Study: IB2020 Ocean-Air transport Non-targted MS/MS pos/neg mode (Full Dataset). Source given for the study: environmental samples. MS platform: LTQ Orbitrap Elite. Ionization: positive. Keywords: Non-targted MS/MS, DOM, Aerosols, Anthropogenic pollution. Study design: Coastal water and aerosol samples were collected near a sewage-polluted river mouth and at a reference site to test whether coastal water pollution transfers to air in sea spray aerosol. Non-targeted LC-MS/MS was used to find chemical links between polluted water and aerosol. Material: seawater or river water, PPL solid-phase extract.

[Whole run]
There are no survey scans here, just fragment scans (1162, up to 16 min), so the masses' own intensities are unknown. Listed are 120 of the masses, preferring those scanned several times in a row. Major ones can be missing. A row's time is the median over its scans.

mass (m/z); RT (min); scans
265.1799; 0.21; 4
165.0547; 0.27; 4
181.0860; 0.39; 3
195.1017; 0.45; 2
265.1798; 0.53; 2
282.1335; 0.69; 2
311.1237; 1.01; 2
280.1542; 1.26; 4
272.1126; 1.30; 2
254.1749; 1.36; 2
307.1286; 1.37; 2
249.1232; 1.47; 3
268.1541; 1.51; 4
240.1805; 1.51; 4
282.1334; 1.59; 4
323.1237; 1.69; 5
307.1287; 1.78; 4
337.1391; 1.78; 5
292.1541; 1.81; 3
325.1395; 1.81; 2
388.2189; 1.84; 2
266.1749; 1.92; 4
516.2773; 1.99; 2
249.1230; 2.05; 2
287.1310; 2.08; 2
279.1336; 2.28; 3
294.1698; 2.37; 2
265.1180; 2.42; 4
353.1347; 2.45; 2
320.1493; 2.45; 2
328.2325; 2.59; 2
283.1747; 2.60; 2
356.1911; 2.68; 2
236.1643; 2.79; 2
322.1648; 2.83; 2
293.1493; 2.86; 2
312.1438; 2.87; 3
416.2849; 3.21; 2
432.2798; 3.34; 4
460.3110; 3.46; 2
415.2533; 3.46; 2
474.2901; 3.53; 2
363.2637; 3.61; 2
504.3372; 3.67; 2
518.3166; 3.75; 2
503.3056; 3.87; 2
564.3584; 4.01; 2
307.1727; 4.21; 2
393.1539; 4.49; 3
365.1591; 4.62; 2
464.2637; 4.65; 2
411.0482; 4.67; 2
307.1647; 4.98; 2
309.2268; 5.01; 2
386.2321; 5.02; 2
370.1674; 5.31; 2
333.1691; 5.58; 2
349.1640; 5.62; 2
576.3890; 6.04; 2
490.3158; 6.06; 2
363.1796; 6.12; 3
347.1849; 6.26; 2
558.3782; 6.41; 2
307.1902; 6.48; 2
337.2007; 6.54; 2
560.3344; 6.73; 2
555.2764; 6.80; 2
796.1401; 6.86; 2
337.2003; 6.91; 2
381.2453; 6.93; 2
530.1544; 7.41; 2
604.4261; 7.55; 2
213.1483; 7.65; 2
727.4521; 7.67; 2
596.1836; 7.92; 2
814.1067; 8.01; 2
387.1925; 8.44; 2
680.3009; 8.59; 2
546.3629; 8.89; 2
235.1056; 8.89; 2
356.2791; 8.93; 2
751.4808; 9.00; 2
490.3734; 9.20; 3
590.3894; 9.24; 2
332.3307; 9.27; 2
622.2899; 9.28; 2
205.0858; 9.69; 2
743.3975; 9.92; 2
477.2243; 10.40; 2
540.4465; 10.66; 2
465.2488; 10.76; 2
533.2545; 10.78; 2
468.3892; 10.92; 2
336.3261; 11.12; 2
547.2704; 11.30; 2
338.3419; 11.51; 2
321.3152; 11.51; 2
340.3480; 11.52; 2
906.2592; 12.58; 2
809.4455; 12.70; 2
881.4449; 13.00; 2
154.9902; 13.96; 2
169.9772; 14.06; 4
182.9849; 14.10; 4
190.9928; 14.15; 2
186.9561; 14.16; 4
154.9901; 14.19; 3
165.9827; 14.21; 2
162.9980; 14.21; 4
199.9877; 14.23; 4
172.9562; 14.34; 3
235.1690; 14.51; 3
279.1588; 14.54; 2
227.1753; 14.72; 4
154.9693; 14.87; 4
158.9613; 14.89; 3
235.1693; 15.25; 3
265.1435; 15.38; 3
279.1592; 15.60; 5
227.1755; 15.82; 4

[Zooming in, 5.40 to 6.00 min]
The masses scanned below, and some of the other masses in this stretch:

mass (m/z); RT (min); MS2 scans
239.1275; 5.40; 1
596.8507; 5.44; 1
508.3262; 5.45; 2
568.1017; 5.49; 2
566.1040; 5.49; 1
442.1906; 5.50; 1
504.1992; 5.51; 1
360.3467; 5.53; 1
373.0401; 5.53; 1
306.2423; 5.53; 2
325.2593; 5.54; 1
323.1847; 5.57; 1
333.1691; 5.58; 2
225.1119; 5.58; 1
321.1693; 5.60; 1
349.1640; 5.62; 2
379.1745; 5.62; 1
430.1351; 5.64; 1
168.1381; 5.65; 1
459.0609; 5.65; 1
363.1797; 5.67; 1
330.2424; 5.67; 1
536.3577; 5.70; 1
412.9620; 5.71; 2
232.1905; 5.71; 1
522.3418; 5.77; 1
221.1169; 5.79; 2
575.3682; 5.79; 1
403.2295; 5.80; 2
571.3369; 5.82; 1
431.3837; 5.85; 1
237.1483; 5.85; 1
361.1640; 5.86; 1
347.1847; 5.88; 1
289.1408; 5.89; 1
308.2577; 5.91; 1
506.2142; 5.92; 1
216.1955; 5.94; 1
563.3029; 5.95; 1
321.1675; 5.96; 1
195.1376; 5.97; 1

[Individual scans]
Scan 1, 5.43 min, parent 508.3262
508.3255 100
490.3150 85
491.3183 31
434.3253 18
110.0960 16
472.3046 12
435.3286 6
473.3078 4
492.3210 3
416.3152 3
Likely formula C28H45NO7 ([M+H]+, ion C28H46NO7+).
Annotated peaks: 110.0960: C7H12N+ | 434.3253: C26H44NO4+ | 472.3046: C28H42NO5+ | 490.3150: C28H44NO6+ | 508.3255: precursor

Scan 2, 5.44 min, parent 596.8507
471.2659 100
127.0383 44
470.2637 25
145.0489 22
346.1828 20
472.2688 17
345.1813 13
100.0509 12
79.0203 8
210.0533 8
Low-mass fragments fit 145.0489 C6H9O4+, 127.0383 C6H7O3+.

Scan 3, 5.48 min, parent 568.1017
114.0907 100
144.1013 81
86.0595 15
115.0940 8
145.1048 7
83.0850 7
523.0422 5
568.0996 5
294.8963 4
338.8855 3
Formula candidates: C15H27N3O18P+, score 0.08. Low-mass fragments fit 144.1013 C7H14NO2+, 114.0907 C6H12NO+, 86.0595 C4H8NO+, 83.0850 C6H11+.

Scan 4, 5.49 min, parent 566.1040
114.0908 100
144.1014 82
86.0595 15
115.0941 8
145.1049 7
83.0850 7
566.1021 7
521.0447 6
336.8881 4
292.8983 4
Low-mass fragments fit 144.1014 C7H14NO2+, 114.0908 C6H12NO+, 86.0595 C4H8NO+, 83.0850 C6H11+.

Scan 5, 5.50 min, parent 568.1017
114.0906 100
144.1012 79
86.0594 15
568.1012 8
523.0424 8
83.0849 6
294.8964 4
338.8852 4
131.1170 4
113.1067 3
Formula candidates: C15H27N3O18P+, score 0.08. Low-mass fragments fit 144.1012 C7H14NO2+, 114.0906 C6H12NO+, 86.0594 C4H8NO+, 83.0849 C6H11+.

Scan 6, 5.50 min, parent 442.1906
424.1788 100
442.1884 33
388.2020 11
Formula candidates: C23H34Cl2NO3+, score 0.19. Losses from the precursor: H2O to 424.1788.

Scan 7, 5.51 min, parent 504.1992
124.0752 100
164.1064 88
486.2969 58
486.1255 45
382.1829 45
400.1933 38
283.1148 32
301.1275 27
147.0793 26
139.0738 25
Low-mass fragments fit 164.1064 C10H14NO+, 147.0793 C10H11O+, 124.0752 C7H10NO+.

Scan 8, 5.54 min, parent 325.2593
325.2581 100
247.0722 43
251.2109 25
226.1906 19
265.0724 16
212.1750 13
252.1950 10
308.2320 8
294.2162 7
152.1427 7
Losses from the precursor: NH3 to 308.2320, CH5N to 294.2162. Low-mass fragments fit 152.1427 C10H18N+.

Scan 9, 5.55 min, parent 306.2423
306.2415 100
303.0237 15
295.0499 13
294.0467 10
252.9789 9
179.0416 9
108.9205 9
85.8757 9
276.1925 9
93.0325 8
Ion formula probably C19H32NO2+.

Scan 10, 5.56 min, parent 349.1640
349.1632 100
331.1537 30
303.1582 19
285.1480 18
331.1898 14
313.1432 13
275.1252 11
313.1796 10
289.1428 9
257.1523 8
Likely formula C19H24O6 ([M+H]+, ion C19H25O6+).
Annotated peaks: 257.1523: C17H21O2+ | 285.1480: C18H21O3+ | 289.1428: C17H21O4+ | 303.1582: C18H23O4+ | 349.1632: precursor

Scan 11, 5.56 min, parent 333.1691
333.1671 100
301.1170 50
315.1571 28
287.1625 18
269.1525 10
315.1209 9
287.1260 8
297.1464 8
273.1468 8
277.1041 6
Likely formula C19H24O5 ([M+H]+, ion C19H25O5+).
Annotated peaks: 269.1525: C18H21O2+ | 273.1468: C17H21O3+ | 287.1260: C17H19O4+ | 287.1625: C18H23O3+ | 297.1464: C19H21O3+ | 315.1571: C19H23O4+ | 333.1671: precursor

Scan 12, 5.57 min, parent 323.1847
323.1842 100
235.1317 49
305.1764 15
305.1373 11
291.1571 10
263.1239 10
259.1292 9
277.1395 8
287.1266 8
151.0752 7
Ion formula probably C18H27O5+. This scan alone may not settle the call.

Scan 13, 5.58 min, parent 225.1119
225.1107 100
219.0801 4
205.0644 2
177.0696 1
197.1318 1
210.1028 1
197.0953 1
Composition C12H17O4+; not identified further. This scan alone may not settle the call.

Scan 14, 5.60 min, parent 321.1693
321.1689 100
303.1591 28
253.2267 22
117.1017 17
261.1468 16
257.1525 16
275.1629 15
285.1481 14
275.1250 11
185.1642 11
Composition C18H25O5+; not identified further.

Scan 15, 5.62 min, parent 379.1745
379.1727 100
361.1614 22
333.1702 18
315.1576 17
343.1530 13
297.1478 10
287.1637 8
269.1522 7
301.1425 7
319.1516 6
Likely formula C20H26O7 ([M+H]+, ion C20H27O7+).
Annotated peaks: 269.1522: C18H21O2+ | 287.1637: C18H23O3+ | 297.1478: C19H21O3+ | 301.1425: C18H21O4+ | 315.1576: C19H23O4+ | 319.1516: C18H23O5+ | 343.1530: C20H23O5+ | 379.1727: precursor

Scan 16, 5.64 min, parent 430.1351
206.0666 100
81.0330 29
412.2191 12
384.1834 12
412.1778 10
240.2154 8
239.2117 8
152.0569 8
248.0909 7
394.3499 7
Low-mass fragments fit 81.0330 C5H5O+.

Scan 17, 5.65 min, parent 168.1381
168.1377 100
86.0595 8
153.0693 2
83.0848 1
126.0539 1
Composition C10H18NO+; not identified further.
Annotated peaks: 83.0848: C6H11+ | 86.0595: C4H8NO+ | 168.1377: precursor

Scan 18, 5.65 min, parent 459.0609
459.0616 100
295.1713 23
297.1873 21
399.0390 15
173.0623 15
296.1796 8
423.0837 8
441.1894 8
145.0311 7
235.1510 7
Losses from the precursor: HCl to 423.0837, C2H4O2 to 399.0390.

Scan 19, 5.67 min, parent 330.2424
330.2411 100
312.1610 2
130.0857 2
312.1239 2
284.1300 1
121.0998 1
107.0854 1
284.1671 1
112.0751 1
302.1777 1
Ion formula probably C21H32NO2+.

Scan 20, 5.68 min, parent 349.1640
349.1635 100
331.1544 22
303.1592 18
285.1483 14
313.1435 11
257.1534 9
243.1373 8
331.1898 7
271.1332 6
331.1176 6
Likely formula C19H24O6 ([M+H]+, ion C19H25O6+).

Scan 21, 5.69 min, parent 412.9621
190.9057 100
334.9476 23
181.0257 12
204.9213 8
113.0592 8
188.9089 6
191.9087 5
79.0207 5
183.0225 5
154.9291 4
Reads as inorganic or metal-containing ion.

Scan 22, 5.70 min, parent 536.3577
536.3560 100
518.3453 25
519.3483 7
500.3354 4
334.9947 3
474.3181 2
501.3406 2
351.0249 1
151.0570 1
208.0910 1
Ion formula probably C30H50NO7+.
Annotated peaks: 474.3181: C28H44NO5+ | 500.3354: C30H46NO5+ | 518.3453: C30H48NO6+ | 536.3560: precursor

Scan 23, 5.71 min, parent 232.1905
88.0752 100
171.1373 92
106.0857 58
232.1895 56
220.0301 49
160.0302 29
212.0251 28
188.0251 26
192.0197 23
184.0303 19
Composition C12H26NO3+; not identified further. This scan alone may not settle the call.

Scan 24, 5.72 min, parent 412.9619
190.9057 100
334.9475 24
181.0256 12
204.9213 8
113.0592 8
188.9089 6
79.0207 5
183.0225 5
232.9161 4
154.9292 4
Reads as inorganic or metal-containing ion.

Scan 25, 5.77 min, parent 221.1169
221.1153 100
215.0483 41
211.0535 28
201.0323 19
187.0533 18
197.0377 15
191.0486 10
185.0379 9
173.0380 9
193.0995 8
Composition C13H17O3+; not identified further. This scan alone may not settle the call.

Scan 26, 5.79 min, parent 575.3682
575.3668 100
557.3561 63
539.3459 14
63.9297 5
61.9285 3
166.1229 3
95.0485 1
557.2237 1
Losses from the precursor: H2O to 557.3561, 2 H2O to 539.3459.

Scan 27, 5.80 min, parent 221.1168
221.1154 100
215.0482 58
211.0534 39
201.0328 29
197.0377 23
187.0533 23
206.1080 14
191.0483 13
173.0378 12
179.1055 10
Composition C13H17O3+; not identified further. This scan alone may not settle the call.

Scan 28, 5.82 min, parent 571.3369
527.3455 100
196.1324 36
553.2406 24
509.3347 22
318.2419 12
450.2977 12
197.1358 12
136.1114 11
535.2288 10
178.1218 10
Formula candidates: C32H47N2O7+, score 0.22. Losses from the precursor: CO2 to 527.3455. Low-mass fragments fit 136.1114 C9H14N+.

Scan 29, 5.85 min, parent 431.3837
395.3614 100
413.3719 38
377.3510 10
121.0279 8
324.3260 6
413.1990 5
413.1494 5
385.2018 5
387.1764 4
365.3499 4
Likely formula C24H50N2O4 ([M+H]+, ion C24H51N2O4+).
Annotated peaks: 121.0279: C7H5O2+ | 377.3510: C24H45N2O+ | 395.3614: C24H47N2O2+ | 413.3719: C24H49N2O3+

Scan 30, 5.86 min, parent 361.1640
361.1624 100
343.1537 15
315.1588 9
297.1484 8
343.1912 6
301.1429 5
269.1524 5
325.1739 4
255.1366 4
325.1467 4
Likely formula C20H24O6 ([M+H]+, ion C20H25O6+).

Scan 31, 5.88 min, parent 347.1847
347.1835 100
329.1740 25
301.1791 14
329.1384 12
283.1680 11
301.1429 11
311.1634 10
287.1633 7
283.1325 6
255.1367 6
Likely formula C20H26O5 ([M+H]+, ion C20H27O5+).
Annotated peaks: 255.1367: C17H19O2+ | 283.1325: C18H19O3+ | 283.1680: C19H23O2+ | 287.1633: C18H23O3+ | 301.1429: C18H21O4+ | 301.1791: C19H25O3+ | 311.1634: C20H23O3+ | 329.1740: C20H25O4+ | 347.1835: precursor

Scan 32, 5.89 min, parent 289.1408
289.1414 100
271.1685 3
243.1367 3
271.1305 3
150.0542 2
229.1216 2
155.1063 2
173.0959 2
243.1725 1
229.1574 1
Losses from the precursor: H2O to 271.1305. Low-mass fragments fit 155.1063 C9H15O2+.

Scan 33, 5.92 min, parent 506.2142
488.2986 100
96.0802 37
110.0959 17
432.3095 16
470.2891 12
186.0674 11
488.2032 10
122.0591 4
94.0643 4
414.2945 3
Low-mass fragments fit 110.0959 C7H12N+, 96.0802 C6H10N+.

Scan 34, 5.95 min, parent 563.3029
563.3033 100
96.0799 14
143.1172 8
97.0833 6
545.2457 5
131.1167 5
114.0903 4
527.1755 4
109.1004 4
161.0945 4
Composition C25H48NaO12+; not identified further. This ion alone may not settle the call.

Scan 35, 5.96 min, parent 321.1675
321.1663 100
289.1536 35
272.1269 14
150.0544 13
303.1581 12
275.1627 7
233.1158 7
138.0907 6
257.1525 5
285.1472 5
Probably not a sample metabolite as such: calcium adduct ion, CaC12H29N2O5+.

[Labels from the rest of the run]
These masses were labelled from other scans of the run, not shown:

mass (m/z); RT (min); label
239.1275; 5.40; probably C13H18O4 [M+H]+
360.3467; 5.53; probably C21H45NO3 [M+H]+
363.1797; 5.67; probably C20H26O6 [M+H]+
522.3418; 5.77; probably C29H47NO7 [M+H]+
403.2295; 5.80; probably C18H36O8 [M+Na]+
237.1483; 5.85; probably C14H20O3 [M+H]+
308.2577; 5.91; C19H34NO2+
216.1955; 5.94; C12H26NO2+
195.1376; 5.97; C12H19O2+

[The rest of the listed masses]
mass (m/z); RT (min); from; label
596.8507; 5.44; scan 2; unknown
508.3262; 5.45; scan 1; probably C28H45NO7 [M+H]+
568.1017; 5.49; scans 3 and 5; unknown
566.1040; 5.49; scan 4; unknown
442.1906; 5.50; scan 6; unknown
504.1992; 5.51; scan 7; unknown
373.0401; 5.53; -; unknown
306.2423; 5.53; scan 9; tentatively C19H32NO2+
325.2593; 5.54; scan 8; unknown
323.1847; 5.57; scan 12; tentatively C18H27O5+
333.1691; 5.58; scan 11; probably C19H24O5 [M+H]+
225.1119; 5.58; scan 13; probably C12H17O4+
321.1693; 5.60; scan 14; probably C18H25O5+
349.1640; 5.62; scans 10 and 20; probably C19H24O6 [M+H]+
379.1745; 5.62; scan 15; probably C20H26O7 [M+H]+
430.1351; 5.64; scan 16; unknown
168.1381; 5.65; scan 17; C10H18NO+
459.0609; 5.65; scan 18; unknown
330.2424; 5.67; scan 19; tentatively C21H32NO2+
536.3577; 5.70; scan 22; tentatively C30H50NO7+
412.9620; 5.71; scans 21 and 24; probably an inorganic or metal-containing ion
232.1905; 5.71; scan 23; probably C12H26NO3+
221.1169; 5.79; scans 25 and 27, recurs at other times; probably C13H17O3+ (perhaps background, or a peak's tail)
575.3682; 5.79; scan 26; unknown
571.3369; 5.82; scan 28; unknown
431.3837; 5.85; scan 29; probably C24H50N2O4 [M+H]+
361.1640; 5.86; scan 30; probably C20H24O6 [M+H]+
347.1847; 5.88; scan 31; probably C20H26O5 [M+H]+
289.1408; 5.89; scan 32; unknown
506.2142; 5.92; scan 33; unknown
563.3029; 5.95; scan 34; probably C25H48NaO12+
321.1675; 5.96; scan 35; probably a calcium adduct ion